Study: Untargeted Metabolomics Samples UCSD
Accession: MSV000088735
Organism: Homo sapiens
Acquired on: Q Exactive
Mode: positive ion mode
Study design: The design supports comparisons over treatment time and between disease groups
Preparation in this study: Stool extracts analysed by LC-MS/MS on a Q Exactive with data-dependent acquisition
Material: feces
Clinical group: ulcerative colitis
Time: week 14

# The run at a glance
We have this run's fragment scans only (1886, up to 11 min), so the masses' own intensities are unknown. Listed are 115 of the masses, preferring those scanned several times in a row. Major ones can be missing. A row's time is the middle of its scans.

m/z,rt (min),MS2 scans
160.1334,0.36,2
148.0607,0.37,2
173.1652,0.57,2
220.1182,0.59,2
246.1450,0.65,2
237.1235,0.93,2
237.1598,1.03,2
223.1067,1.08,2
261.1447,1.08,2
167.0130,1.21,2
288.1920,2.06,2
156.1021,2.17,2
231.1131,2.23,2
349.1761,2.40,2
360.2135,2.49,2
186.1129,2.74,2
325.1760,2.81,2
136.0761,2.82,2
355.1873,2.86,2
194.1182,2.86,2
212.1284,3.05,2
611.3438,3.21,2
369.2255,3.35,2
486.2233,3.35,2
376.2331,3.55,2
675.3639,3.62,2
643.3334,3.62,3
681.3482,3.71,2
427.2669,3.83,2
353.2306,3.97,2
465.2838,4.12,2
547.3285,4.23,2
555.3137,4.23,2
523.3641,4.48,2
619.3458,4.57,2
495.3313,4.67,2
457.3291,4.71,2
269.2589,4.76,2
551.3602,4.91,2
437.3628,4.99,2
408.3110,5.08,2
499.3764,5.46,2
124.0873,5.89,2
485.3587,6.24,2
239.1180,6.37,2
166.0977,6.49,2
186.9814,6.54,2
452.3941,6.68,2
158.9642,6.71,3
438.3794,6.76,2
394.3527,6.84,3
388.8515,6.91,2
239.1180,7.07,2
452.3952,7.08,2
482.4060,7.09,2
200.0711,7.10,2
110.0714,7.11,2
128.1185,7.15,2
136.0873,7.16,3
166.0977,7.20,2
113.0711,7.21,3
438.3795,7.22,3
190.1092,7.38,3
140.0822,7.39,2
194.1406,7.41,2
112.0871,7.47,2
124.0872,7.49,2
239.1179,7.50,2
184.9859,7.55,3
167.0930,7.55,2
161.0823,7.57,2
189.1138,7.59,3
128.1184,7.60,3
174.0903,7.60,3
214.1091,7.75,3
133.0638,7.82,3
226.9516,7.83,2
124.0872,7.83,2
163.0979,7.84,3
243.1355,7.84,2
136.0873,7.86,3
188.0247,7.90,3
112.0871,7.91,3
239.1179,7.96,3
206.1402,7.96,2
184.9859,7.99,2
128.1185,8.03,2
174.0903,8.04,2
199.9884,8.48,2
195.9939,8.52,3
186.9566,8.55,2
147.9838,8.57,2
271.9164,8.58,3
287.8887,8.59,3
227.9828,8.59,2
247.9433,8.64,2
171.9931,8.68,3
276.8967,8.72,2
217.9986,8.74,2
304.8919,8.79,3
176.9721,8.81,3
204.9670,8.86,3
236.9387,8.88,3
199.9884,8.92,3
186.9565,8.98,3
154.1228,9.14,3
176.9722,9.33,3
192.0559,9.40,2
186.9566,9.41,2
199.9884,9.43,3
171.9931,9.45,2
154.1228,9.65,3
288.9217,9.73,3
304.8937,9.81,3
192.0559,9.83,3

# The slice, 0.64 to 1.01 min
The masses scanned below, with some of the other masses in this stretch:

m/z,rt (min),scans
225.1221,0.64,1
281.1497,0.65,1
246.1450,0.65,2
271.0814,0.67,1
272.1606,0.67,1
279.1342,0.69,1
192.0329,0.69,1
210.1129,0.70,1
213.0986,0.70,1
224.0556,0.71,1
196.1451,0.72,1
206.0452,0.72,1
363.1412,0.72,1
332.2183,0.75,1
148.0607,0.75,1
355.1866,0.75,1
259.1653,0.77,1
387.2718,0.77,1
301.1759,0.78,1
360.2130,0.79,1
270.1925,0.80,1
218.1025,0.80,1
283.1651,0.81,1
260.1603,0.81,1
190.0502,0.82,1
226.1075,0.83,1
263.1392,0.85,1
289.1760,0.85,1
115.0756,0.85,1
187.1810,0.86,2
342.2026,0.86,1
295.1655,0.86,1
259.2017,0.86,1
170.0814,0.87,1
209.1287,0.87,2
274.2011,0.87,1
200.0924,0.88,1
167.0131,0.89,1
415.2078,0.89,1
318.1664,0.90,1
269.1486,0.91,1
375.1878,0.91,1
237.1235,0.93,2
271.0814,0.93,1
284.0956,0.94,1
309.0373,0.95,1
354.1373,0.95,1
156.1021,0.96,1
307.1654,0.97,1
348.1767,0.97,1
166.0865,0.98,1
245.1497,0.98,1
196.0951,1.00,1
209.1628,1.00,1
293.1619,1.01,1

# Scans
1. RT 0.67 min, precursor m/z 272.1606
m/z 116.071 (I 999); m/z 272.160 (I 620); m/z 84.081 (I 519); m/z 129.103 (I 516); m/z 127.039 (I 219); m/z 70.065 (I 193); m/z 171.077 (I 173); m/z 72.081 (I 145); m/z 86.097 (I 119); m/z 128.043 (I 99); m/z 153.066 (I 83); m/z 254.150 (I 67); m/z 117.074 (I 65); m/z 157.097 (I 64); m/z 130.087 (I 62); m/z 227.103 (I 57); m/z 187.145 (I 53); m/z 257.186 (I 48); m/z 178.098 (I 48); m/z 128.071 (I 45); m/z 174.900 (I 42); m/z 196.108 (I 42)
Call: Ion C12H22N3O4+, likely [M+H]+ of C12H21N3O4; structure open. Class: Carboxylic acids and derivatives.
Candidates for C12H21N3O4 [M+H]+, with the chance of each:
- Gly-Val-Pro, CC(C)C(NC(=O)CN)C(=O)N1CCCC1C(=O)O, p=0.13
- CCC(C)C(NC(N)=O)C(=O)N1CCCC1C(=O)O (in silico), p=0.04
- not listed, p=0.83
Peak assignments:
- m/z 70.065 C4H8N+
- m/z 72.081 C4H10N+
- m/z 84.081 C5H10N+
- m/z 86.097 C5H12N+
- m/z 116.071 C5H10NO2+
- m/z 127.039 C6H7O3+
- m/z 128.071 C6H10NO2+
- m/z 129.103 C6H13N2O+
- m/z 130.087 C6H12NO2+
- m/z 153.066 C7H9N2O2+
- m/z 157.097 C7H13N2O2+
- m/z 171.077 C7H11N2O3+
- m/z 178.098 C9H12N3O+
- m/z 187.145 C9H19N2O2+ (loss of C3H3NO2)
- m/z 196.108 C9H14N3O2+ (loss of C3H8O2)
- m/z 227.103 C10H15N2O4+ (loss of C2H7N)
- m/z 254.150 C12H20N3O3+ (loss of H2O)
- m/z 272.160 C12H22N3O4+ precursor

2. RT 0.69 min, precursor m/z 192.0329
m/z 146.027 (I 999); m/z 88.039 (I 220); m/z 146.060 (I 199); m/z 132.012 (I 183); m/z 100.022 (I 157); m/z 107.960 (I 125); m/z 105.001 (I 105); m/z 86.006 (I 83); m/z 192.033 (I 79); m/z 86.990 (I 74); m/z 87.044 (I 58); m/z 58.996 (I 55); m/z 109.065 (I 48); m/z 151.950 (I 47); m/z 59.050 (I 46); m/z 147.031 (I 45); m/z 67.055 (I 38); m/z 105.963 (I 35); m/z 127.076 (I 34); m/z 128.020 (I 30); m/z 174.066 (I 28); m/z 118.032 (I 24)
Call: Ion C6H10NO4S+, likely [M+H]+ of C6H9NO4S; structure open. Class: Carboxylic acids and derivatives.
Candidates for C6H9NO4S [M+H]+, with the chance of each:
- 2-(carboxymethyl)-1,3-thiazolidine-4-carboxylic acid, O=C(O)CC1NC(C(=O)O)CS1, p=0.30
- 2-methyl-1,3-thiazolidine-2,4-dicarboxylic acid, CC1(C(=O)O)NC(C(=O)O)CS1, p=0.23
- thiomorpholine-3,5-dicarboxylic acid, O=C(O)C1CSCC(C(=O)O)N1, p=0.07
- not listed, p=0.40
Peak assignments:
- m/z 58.996 C2H3S+
- m/z 59.050 C3H7O+
- m/z 86.006 C3H4NS+
- m/z 86.990 C3H3OS+
- m/z 87.044 C4H7O2+
- m/z 88.039 C3H6NO2+
- m/z 100.022 C4H6NS+ (loss of C2H4O4)
- m/z 105.001 C3H5O2S+ (loss of C3H5NO2)
- m/z 132.012 C4H6NO2S+ (loss of C2H4O2)
- m/z 146.027 C5H8NO2S+ (loss of CH2O2)
- m/z 192.033 C6H10NO4S+ precursor

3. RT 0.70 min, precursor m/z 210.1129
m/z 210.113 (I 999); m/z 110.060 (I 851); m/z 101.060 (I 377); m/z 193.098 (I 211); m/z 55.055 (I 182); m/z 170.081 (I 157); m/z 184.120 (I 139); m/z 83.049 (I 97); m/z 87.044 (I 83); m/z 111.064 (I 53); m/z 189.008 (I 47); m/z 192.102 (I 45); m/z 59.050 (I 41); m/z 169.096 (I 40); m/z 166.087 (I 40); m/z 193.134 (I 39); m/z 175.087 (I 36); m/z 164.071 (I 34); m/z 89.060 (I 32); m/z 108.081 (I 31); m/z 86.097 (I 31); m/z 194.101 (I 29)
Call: Composition C11H16NO3+; not identified further.
Candidates for C11H15NO3 [M+H]+, with the chance of each:
- 5-(4-methyl-2-oxo-1-pyridinyl)pentanoic acid, Cc1ccn(CCCCC(=O)O)c(=O)c1, p=0.06
- 5-(3-methyl-2-oxo-1-pyridinyl)pentanoic acid, Cc1cccn(CCCCC(=O)O)c1=O, p=0.04
- not listed, p=0.90
Peak assignments:
- m/z 55.055 C4H7+
- m/z 59.050 C3H7O+
- m/z 83.049 C5H7O+
- m/z 87.044 C4H7O2+
- m/z 101.060 C5H9O2+
- m/z 110.060 C6H8NO+
- m/z 164.071 C9H10NO2+ (loss of C2H6O)
- m/z 166.087 C9H12NO2+ (loss of C2H4O)
- m/z 170.081 C8H12NO3+ (loss of C3H4)
- m/z 192.102 C11H14NO2+ (loss of H2O)
- m/z 210.113 C11H16NO3+ precursor

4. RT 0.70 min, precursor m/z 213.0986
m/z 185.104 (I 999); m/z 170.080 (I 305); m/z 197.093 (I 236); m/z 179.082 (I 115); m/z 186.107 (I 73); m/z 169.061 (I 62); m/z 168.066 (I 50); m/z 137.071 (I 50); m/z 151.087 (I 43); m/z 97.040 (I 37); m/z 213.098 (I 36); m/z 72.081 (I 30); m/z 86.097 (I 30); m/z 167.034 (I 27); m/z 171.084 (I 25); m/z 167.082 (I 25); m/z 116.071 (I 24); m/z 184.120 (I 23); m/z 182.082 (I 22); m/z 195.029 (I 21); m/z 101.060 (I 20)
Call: Ion C8H13N4O3+, likely [M+H]+ of C8H12N4O3; structure open.
Candidates for C8H12N4O3 [M+H]+, with the chance of each:
- CN(C=O)c1c(N)n(C)c(=O)n(C)c1=O, p=0.48
- not listed, p=0.52
Peak assignments:
- m/z 137.071 C7H9N2O+ (loss of CH4N2O2)
- m/z 169.061 C7H9N2O3+ (loss of CH4N2)
- m/z 170.080 C6H10N4O2+•
- m/z 185.104 C7H13N4O2+ (loss of CO)
- m/z 213.098 C8H13N4O3+ precursor

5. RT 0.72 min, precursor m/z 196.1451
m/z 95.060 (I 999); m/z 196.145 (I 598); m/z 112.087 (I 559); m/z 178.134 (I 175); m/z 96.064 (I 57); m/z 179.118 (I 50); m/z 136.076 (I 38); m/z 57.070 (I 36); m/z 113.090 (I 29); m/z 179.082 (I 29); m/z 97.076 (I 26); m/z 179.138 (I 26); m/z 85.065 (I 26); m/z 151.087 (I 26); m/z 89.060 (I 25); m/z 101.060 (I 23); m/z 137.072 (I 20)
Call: Ion C10H18N3O+, likely [M+H]+ of C10H17N3O; structure open. Class: Fatty Acyls.
Peak assignments:
- m/z 95.060 C5H7N2+
- m/z 112.087 C5H10N3+ (loss of C5H8O)
- m/z 178.134 C10H16N3+ (loss of H2O)
- m/z 179.118 C10H15N2O+ (loss of NH3)
- m/z 196.145 C10H18N3O+ precursor

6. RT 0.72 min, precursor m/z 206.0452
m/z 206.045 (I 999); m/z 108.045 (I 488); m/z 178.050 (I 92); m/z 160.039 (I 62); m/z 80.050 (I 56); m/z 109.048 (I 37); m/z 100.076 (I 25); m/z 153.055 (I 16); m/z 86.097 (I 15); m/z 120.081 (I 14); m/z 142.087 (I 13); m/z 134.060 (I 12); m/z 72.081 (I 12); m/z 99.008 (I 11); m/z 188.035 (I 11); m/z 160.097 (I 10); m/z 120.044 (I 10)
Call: Best ion formula, uncertain: C10H8NO4+.
Peak assignments:
- m/z 108.045 C6H6NO+ (loss of C4H2O3)
- m/z 160.039 C9H6NO2+ (loss of CH2O2)
- m/z 178.050 C9H8NO3+ (loss of CO)
- m/z 206.045 C10H8NO4+ precursor

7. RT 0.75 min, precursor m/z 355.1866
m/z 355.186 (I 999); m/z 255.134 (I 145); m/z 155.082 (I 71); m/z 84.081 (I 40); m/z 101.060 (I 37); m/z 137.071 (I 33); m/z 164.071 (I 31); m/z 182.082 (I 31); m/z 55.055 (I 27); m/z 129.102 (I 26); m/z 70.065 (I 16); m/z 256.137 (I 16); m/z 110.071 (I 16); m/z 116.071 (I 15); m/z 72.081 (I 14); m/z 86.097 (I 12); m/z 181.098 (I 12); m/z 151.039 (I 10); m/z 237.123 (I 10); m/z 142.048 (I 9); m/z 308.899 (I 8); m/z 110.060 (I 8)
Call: Formula C17H26N2O6 ([M+H]+), rings plus double bonds: 6. No structure assigned.
Peak assignments:
- m/z 55.055 C4H7+
- m/z 70.065 C4H8N+
- m/z 72.081 C4H10N+
- m/z 84.081 C5H10N+
- m/z 86.097 C5H12N+
- m/z 101.060 C5H9O2+
- m/z 110.060 C6H8NO+
- m/z 116.071 C5H10NO2+
- m/z 129.102 C6H13N2O+
- m/z 137.071 C7H9N2O+
- m/z 151.039 C8H7O3+
- m/z 155.082 C7H11N2O2+
- m/z 164.071 C9H10NO2+
- m/z 181.098 C9H13N2O2+
- m/z 182.082 C9H12NO3+
- m/z 237.123 C12H17N2O3+
- m/z 255.134 C12H19N2O4+
- m/z 355.186 C17H27N2O6+ precursor

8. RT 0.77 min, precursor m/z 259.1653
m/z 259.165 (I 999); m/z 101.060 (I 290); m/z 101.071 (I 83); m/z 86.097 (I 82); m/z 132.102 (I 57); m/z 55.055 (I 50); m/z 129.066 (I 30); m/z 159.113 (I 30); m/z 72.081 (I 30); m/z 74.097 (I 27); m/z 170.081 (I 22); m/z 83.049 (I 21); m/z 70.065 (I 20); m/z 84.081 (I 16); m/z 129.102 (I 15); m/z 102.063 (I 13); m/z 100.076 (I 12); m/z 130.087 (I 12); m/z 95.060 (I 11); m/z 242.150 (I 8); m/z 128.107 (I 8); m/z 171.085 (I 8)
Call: Ion C12H23N2O4+, likely [M+H]+ of C12H22N2O4; structure open. Class: Carboxylic acids and derivatives.
Peak assignments:
- m/z 55.055 C4H7+
- m/z 70.065 C4H8N+
- m/z 72.081 C4H10N+
- m/z 74.097 C4H12N+
- m/z 83.049 C5H7O+
- m/z 84.081 C5H10N+
- m/z 86.097 C5H12N+
- m/z 100.076 C5H10NO+
- m/z 101.060 C5H9O2+
- m/z 101.071 C4H9N2O+
- m/z 129.066 C5H9N2O2+
- m/z 129.102 C6H13N2O+
- m/z 130.087 C6H12NO2+
- m/z 132.102 C6H14NO2+
- m/z 159.113 C7H15N2O2+
- m/z 170.081 C8H12NO3+ (loss of C4H11NO)
- m/z 259.165 C12H23N2O4+ precursor

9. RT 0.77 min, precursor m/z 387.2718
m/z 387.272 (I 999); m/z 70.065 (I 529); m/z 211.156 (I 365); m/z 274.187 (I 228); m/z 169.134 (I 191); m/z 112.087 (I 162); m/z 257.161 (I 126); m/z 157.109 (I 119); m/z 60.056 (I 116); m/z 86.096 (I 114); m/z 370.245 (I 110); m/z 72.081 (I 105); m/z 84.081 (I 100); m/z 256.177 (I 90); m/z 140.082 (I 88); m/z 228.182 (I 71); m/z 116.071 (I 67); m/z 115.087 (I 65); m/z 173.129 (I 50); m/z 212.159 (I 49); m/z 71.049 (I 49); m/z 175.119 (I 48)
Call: Ion C17H35N6O4+, likely [M+H]+ of C17H34N6O4; structure open. Class: Polypeptides.
Candidates for C17H34N6O4 [M+H]+, with the chance of each:
- Arg-Val-Ile, CCC(C)C(NC(=O)C(NC(=O)C(N)CCCN=C(N)N)C(C)C)C(=O)O, p=0.18
- Arg-Val-Leu, CC(C)CC(NC(=O)C(NC(=O)C(N)CCCN=C(N)N)C(C)C)C(=O)O, p=0.05
- not listed, p=0.77
Peak assignments:
- m/z 70.065 C4H8N+
- m/z 71.049 C4H7O+
- m/z 72.081 C4H10N+
- m/z 84.081 C5H10N+
- m/z 86.096 C5H12N+
- m/z 112.087 C5H10N3+
- m/z 115.087 C5H11N2O+
- m/z 116.071 C5H10NO2+
- m/z 140.082 C6H10N3O+
- m/z 157.109 C6H13N4O+
- m/z 169.134 C9H17N2O+
- m/z 173.129 C8H17N2O2+
- m/z 175.119 C6H15N4O2+
- m/z 211.156 C10H19N4O+
- m/z 228.182 C10H22N5O+
- m/z 256.177 C11H22N5O2+
- m/z 257.161 C11H21N4O3+
- m/z 274.187 C11H24N5O3+
- m/z 370.245 C17H32N5O4+ (loss of NH3)
- m/z 387.272 C17H35N6O4+ precursor

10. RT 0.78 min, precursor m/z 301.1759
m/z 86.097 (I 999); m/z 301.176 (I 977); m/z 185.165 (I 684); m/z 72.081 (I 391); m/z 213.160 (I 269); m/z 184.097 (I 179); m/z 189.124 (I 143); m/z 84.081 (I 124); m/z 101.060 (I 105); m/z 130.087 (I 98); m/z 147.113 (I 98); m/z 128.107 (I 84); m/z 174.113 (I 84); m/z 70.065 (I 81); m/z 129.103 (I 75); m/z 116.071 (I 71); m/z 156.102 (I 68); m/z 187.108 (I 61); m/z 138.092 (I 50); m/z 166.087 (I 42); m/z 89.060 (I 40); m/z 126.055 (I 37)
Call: Composition C14H25N2O5+; not identified further.
Peak assignments:
- m/z 70.065 C4H8N+
- m/z 72.081 C4H10N+
- m/z 84.081 C5H10N+
- m/z 86.097 C5H12N+
- m/z 101.060 C5H9O2+
- m/z 116.071 C5H10NO2+
- m/z 128.107 C7H14NO+
- m/z 129.103 C6H13N2O+
- m/z 130.087 C6H12NO2+
- m/z 138.092 C8H12NO+
- m/z 147.113 C6H15N2O2+
- m/z 156.102 C8H14NO2+
- m/z 166.087 C9H12NO2+
- m/z 174.113 C8H16NO3+
- m/z 184.097 C9H14NO3+
- m/z 185.165 C10H21N2O+
- m/z 187.108 C8H15N2O3+
- m/z 189.124 C8H17N2O3+
- m/z 213.160 C11H21N2O2+ (loss of C3H4O3)
- m/z 301.176 C14H25N2O5+ precursor

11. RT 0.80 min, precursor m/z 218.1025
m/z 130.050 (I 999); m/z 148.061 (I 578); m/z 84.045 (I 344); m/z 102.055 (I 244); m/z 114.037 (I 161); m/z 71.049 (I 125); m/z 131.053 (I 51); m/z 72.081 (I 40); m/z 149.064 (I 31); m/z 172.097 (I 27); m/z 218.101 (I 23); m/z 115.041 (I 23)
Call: Ion C9H16NO5+, likely [M+H]+ of C9H15NO5; structure open. Class: Carboxylic acids and derivatives.
Candidates for C9H15NO5 [M+H]+, with the chance of each:
- 2-(butanoylamino)pentanedioic acid, CCCC(=O)NC(CCC(=O)O)C(=O)O, p=0.43
- not listed, p=0.57
Peak assignments:
- m/z 71.049 C4H7O+
- m/z 72.081 C4H10N+
- m/z 84.045 C4H6NO+
- m/z 102.055 C4H8NO2+
- m/z 130.050 C5H8NO3+ (loss of C4H8O2)
- m/z 148.061 C5H10NO4+ (loss of C4H6O)
- m/z 218.101 C9H16NO5+ precursor

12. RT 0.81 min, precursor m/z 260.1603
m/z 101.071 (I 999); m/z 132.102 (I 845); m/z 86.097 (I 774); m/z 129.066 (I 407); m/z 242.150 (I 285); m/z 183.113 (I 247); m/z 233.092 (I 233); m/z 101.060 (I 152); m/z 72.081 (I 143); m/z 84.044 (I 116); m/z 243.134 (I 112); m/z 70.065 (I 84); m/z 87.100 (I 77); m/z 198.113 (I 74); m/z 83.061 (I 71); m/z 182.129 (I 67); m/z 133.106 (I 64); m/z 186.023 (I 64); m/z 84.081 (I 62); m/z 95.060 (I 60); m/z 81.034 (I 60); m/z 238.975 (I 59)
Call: Ion C11H22N3O4+, likely [M+H]+ of C11H21N3O4; structure open. Class: Carboxylic acids and derivatives.
Peak assignments:
- m/z 70.065 C4H8N+
- m/z 72.081 C4H10N+
- m/z 81.034 C5H5O+
- m/z 83.061 C4H7N2+
- m/z 84.044 C4H6NO+
- m/z 84.081 C5H10N+
- m/z 86.097 C5H12N+
- m/z 95.060 C5H7N2+
- m/z 101.060 C5H9O2+
- m/z 101.071 C4H9N2O+
- m/z 129.066 C5H9N2O2+
- m/z 132.102 C6H14NO2+
- m/z 182.129 C9H16N3O+ (loss of C2H6O3)
- m/z 183.113 C9H15N2O2+ (loss of C2H7NO2)
- m/z 198.113 C10H16NO3+ (loss of CH6N2O)
- m/z 242.150 C11H20N3O3+ (loss of H2O)
- m/z 243.134 C11H19N2O4+ (loss of NH3)

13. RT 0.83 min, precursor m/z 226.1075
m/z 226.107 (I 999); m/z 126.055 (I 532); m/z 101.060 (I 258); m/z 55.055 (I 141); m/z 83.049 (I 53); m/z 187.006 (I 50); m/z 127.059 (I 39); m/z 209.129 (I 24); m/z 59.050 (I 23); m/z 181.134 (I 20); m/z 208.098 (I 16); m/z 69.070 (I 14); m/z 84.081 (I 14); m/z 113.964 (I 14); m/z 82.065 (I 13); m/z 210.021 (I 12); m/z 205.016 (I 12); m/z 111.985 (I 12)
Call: Ion C11H16NO4+, likely [M+H]+ of C11H15NO4; structure open.
Candidates for C11H15NO4 [M+H]+, with the chance of each:
- 5-(3-hydroxy-2-methyl-4-oxo-1-pyridinyl)pentanoic acid, Cc1c(O)c(=O)ccn1CCCCC(=O)O, p=0.17
- Cc1cc(O)cc(=O)n1CCCCC(=O)O (in silico), p=0.06
- not listed, p=0.77
Peak assignments:
- m/z 55.055 C4H7+
- m/z 59.050 C3H7O+
- m/z 83.049 C5H7O+
- m/z 101.060 C5H9O2+
- m/z 126.055 C6H8NO2+
- m/z 226.107 C11H16NO4+ precursor

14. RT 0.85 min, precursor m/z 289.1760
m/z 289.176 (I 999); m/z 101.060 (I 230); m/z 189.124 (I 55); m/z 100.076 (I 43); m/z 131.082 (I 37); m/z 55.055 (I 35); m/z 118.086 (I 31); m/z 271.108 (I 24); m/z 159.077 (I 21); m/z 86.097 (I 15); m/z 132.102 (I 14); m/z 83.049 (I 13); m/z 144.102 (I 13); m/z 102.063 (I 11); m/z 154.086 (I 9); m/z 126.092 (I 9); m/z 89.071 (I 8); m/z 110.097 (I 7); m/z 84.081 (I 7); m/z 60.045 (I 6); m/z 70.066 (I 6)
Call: Composition C13H25N2O5+; not identified further.
Peak assignments:
- m/z 55.055 C4H7+
- m/z 83.049 C5H7O+
- m/z 86.097 C5H12N+
- m/z 100.076 C5H10NO+
- m/z 101.060 C5H9O2+
- m/z 118.086 C5H12NO2+
- m/z 131.082 C5H11N2O2+
- m/z 132.102 C6H14NO2+
- m/z 144.102 C7H14NO2+
- m/z 154.086 C8H12NO2+
- m/z 159.077 C6H11N2O3+
- m/z 189.124 C8H17N2O3+
- m/z 289.176 C13H25N2O5+ precursor

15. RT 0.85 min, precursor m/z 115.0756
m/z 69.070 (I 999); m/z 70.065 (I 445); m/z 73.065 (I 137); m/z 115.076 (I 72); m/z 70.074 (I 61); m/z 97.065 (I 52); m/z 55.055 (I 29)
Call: Precursor loses C2H2O to 73.065, CH2O2 to 69.070. Low-mass fragments fit 97.065 C6H9O+, 73.065 C4H9O+, 70.065 C4H8N+, 69.070 C5H9+.

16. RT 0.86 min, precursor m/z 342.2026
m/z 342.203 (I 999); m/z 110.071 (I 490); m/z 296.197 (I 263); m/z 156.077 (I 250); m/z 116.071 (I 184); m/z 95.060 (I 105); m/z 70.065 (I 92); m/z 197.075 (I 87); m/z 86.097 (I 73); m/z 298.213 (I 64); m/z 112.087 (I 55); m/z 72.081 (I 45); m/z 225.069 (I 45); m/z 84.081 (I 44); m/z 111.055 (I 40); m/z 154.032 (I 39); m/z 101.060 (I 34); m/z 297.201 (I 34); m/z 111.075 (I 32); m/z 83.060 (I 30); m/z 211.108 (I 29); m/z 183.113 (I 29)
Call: Best ion formula, uncertain: C16H28N3O5+. Another ion of the same compound would help confirm this.
Peak assignments:
- m/z 70.065 C4H8N+
- m/z 72.081 C4H10N+
- m/z 83.060 C4H7N2+
- m/z 84.081 C5H10N+
- m/z 86.097 C5H12N+
- m/z 95.060 C5H7N2+
- m/z 101.060 C5H9O2+
- m/z 110.071 C5H8N3+
- m/z 111.055 C5H7N2O+
- m/z 112.087 C5H10N3+
- m/z 116.071 C5H10NO2+
- m/z 156.077 C6H10N3O2+
- m/z 183.113 C9H15N2O2+
- m/z 211.108 C10H15N2O3+
- m/z 296.197 C15H26N3O3+ (loss of CH2O2)
- m/z 298.213 C15H28N3O3+ (loss of CO2)
- m/z 342.203 C16H28N3O5+ precursor

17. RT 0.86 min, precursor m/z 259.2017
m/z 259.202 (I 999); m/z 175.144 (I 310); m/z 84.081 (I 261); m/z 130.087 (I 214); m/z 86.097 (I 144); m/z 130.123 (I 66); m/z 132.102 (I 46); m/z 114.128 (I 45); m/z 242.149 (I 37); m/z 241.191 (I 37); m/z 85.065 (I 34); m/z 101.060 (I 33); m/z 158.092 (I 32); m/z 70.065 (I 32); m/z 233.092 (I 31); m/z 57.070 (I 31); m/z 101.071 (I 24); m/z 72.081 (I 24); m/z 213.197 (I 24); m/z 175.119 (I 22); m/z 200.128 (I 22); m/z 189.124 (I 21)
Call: Ion C13H27N2O3+, likely [M+H]+ of C13H26N2O3; structure open.
Peak assignments:
- m/z 57.070 C4H9+
- m/z 70.065 C4H8N+
- m/z 72.081 C4H10N+
- m/z 84.081 C5H10N+
- m/z 85.065 C5H9O+
- m/z 86.097 C5H12N+
- m/z 101.060 C5H9O2+
- m/z 101.071 C4H9N2O+
- m/z 114.128 C7H16N+
- m/z 130.087 C6H12NO2+
- m/z 130.123 C7H16NO+
- m/z 132.102 C6H14NO2+
- m/z 175.144 C8H19N2O2+ (loss of C5H8O)
- m/z 189.124 C8H17N2O3+ (loss of C5H10)
- m/z 200.128 C10H18NO3+ (loss of C3H9N)
- m/z 213.197 C12H25N2O+ (loss of CH2O2)
- m/z 241.191 C13H25N2O2+ (loss of H2O)
- m/z 259.202 C13H27N2O3+ precursor

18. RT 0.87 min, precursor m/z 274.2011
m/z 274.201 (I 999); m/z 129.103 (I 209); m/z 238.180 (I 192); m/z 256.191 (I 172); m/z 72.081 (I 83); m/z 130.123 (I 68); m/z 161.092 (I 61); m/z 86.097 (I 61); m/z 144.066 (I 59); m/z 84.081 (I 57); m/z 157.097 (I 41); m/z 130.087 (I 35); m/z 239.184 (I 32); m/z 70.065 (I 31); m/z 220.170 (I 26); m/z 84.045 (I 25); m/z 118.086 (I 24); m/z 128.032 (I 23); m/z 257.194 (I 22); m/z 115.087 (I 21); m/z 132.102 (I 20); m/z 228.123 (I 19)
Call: Best ion formula, uncertain: C14H28NO4+.
Peak assignments:
- m/z 70.065 C4H8N+
- m/z 72.081 C4H10N+
- m/z 84.045 C4H6NO+
- m/z 84.081 C5H10N+
- m/z 86.097 C5H12N+
- m/z 118.086 C5H12NO2+
- m/z 130.087 C6H12NO2+
- m/z 130.123 C7H16NO+
- m/z 132.102 C6H14NO2+
- m/z 144.066 C6H10NO3+
- m/z 220.170 C14H22NO+ (loss of 3 H2O)
- m/z 238.180 C14H24NO2+ (loss of 2 H2O)
- m/z 256.191 C14H26NO3+ (loss of H2O)
- m/z 274.201 C14H28NO4+ precursor

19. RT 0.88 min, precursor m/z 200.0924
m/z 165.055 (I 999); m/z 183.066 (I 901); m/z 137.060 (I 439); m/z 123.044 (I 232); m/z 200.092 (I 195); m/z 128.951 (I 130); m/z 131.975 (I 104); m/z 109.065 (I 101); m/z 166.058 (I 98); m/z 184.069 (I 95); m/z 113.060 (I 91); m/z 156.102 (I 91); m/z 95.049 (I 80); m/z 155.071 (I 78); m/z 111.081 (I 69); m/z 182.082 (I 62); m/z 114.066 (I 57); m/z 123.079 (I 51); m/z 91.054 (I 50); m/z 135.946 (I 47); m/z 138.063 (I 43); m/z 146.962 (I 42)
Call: Composition C9H14NO4+; not identified further.
Peak assignments:
- m/z 91.054 C7H7+
- m/z 95.049 C6H7O+
- m/z 109.065 C7H9O+ (loss of C2H5NO3)
- m/z 111.081 C7H11O+ (loss of C2H3NO3)
- m/z 113.060 C6H9O2+ (loss of C3H5NO2)
- m/z 123.044 C7H7O2+ (loss of C2H7NO2)
- m/z 137.060 C8H9O2+ (loss of CH5NO2)
- m/z 155.071 C8H11O3+ (loss of CH3NO)
- m/z 156.102 C8H14NO2+ (loss of CO2)
- m/z 165.055 C9H9O3+ (loss of H2O + NH3)
- m/z 182.082 C9H12NO3+ (loss of H2O)
- m/z 183.066 C9H11O4+ (loss of NH3)
- m/z 200.092 C9H14NO4+ precursor

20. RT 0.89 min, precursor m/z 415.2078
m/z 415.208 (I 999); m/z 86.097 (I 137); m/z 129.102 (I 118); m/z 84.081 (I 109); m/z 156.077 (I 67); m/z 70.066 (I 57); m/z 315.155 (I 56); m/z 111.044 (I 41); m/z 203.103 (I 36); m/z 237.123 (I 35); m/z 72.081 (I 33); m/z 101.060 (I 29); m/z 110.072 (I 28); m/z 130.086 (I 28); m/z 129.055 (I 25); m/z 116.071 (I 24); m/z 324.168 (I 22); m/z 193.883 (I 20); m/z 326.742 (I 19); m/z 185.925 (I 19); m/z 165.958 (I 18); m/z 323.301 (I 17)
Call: Low-mass fragments fit 156.077 C6H10N3O2+, 130.086 C6H12NO2+, 129.102 C6H13N2O+, 129.055 C6H9O3+, 116.071 C5H10NO2+, 111.044 C6H7O2+, 110.072 C5H8N3+, 101.060 C5H9O2+, 86.097 C5H12N+, 84.081 C5H10N+, 72.081 C4H10N+, 70.066 C4H8N+. Candidate ion formulas, none certain: C19H31N2O8+ 0.30.

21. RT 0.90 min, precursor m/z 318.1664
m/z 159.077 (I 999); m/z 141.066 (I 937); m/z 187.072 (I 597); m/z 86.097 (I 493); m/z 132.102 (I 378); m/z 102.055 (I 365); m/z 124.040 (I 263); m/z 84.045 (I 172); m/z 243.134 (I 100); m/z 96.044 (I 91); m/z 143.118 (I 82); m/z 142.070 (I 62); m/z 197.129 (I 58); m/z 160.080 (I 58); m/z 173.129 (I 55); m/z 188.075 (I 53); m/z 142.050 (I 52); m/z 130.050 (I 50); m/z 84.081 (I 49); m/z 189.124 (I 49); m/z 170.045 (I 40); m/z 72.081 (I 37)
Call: Ion C13H24N3O6+, likely [M+H]+ of C13H23N3O6; structure open.
Peak assignments:
- m/z 84.045 C4H6NO+
- m/z 84.081 C5H10N+
- m/z 86.097 C5H12N+
- m/z 96.044 C5H6NO+
- m/z 102.055 C4H8NO2+
- m/z 124.040 C6H6NO2+
- m/z 130.050 C5H8NO3+
- m/z 132.102 C6H14NO2+
- m/z 141.066 C6H9N2O2+
- m/z 142.050 C6H8NO3+
- m/z 143.118 C7H15N2O+
- m/z 159.077 C6H11N2O3+
- m/z 170.045 C7H8NO4+
- m/z 173.129 C8H17N2O2+
- m/z 187.072 C7H11N2O4+
- m/z 189.124 C8H17N2O3+
- m/z 197.129 C10H17N2O2+
- m/z 243.134 C11H19N2O4+ (loss of C2H5NO2)

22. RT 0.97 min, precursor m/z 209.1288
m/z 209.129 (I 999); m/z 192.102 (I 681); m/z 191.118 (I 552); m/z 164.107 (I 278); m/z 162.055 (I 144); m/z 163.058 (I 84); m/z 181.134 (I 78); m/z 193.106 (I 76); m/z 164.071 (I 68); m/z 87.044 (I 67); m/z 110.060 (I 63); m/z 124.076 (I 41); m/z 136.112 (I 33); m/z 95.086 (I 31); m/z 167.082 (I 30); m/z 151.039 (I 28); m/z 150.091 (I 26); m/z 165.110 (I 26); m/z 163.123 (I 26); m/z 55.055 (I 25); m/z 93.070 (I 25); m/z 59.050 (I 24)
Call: Composition C11H17N2O2+; not identified further.
Peak assignments:
- m/z 87.044 C4H7O2+
- m/z 95.086 C7H11+
- m/z 110.060 C6H8NO+ (loss of C5H9NO)
- m/z 124.076 C7H10NO+ (loss of C4H7NO)
- m/z 136.112 C9H14N+ (loss of C2H3NO2)
- m/z 164.071 C9H10NO2+ (loss of C2H7N)
- m/z 164.107 C10H14NO+ (loss of CH3NO)
- m/z 167.082 C8H11N2O2+ (loss of C3H6)
- m/z 181.134 C10H17N2O+ (loss of CO)
- m/z 191.118 C11H15N2O+ (loss of H2O)
- m/z 192.102 C11H14NO2+ (loss of NH3)
- m/z 209.129 C11H17N2O2+ precursor

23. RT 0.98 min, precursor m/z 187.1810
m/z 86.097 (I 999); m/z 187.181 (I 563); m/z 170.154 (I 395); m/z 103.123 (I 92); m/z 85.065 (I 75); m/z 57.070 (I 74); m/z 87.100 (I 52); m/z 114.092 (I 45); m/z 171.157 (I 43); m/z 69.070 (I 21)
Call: Composition C10H23N2O+; not identified further.
Peak assignments:
- m/z 57.070 C4H9+
- m/z 85.065 C5H9O+
- m/z 86.097 C5H12N+
- m/z 103.123 C5H15N2+ (loss of C5H8O)
- m/z 114.092 C6H12NO+ (loss of C4H11N)
- m/z 170.154 C10H20NO+ (loss of NH3)
- m/z 187.181 C10H23N2O+ precursor

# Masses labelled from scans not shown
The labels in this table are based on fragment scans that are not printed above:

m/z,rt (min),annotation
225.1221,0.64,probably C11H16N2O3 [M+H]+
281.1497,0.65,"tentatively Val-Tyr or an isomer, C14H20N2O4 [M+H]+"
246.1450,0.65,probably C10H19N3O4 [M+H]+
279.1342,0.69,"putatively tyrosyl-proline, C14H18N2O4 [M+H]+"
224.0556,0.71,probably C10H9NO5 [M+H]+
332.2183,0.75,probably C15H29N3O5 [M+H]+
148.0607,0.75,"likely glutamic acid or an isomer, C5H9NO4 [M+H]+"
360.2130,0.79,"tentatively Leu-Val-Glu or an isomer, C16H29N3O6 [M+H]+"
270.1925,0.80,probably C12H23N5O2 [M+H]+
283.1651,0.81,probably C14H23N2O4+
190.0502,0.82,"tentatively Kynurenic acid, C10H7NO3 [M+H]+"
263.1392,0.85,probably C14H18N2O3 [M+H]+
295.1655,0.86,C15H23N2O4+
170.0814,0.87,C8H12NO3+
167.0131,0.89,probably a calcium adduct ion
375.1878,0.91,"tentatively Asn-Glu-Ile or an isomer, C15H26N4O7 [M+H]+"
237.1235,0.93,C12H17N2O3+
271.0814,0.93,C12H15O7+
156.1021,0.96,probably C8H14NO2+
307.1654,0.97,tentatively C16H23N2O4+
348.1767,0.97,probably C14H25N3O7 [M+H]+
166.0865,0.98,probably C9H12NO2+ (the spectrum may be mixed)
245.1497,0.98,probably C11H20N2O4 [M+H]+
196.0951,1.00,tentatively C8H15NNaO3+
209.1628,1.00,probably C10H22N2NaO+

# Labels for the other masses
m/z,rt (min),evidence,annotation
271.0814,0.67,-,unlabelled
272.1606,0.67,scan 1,probably C12H21N3O4 [M+H]+
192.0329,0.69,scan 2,probably C6H9NO4S [M+H]+
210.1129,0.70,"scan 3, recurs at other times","C11H16NO3+ (perhaps background, or a peak's tail)"
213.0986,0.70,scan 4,probably C8H12N4O3 [M+H]+
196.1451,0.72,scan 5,probably C10H17N3O [M+H]+
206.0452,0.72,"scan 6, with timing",probably [M+H-H2O]+ of the molecule that gives 224.0556 (C10H9NO5)
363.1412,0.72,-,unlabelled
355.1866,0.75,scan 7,probably C17H26N2O6 [M+H]+
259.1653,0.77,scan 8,probably C12H22N2O4 [M+H]+
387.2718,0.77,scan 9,probably C17H34N6O4 [M+H]+
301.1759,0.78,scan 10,C14H25N2O5+
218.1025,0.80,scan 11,probably C9H15NO5 [M+H]+
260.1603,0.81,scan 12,probably C11H21N3O4 [M+H]+
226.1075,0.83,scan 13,probably C11H15NO4 [M+H]+
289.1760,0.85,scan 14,C13H25N2O5+
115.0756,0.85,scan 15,unlabelled
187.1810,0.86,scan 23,C10H23N2O+
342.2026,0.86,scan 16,tentatively C16H28N3O5+
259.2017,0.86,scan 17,probably C13H26N2O3 [M+H]+
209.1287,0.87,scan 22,C11H17N2O2+
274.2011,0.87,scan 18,tentatively C14H28NO4+
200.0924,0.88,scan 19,C9H14NO4+
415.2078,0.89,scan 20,unlabelled
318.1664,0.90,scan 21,probably C13H23N3O6 [M+H]+
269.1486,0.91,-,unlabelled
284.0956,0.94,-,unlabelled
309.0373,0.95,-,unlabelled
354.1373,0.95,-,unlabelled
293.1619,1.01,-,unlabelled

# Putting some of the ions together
- At 0.71 min, 2 masses probably come from one molecule, C10H9NO5: 224.0556 [M+H]+ and 206.0452 [M+H-H2O]+.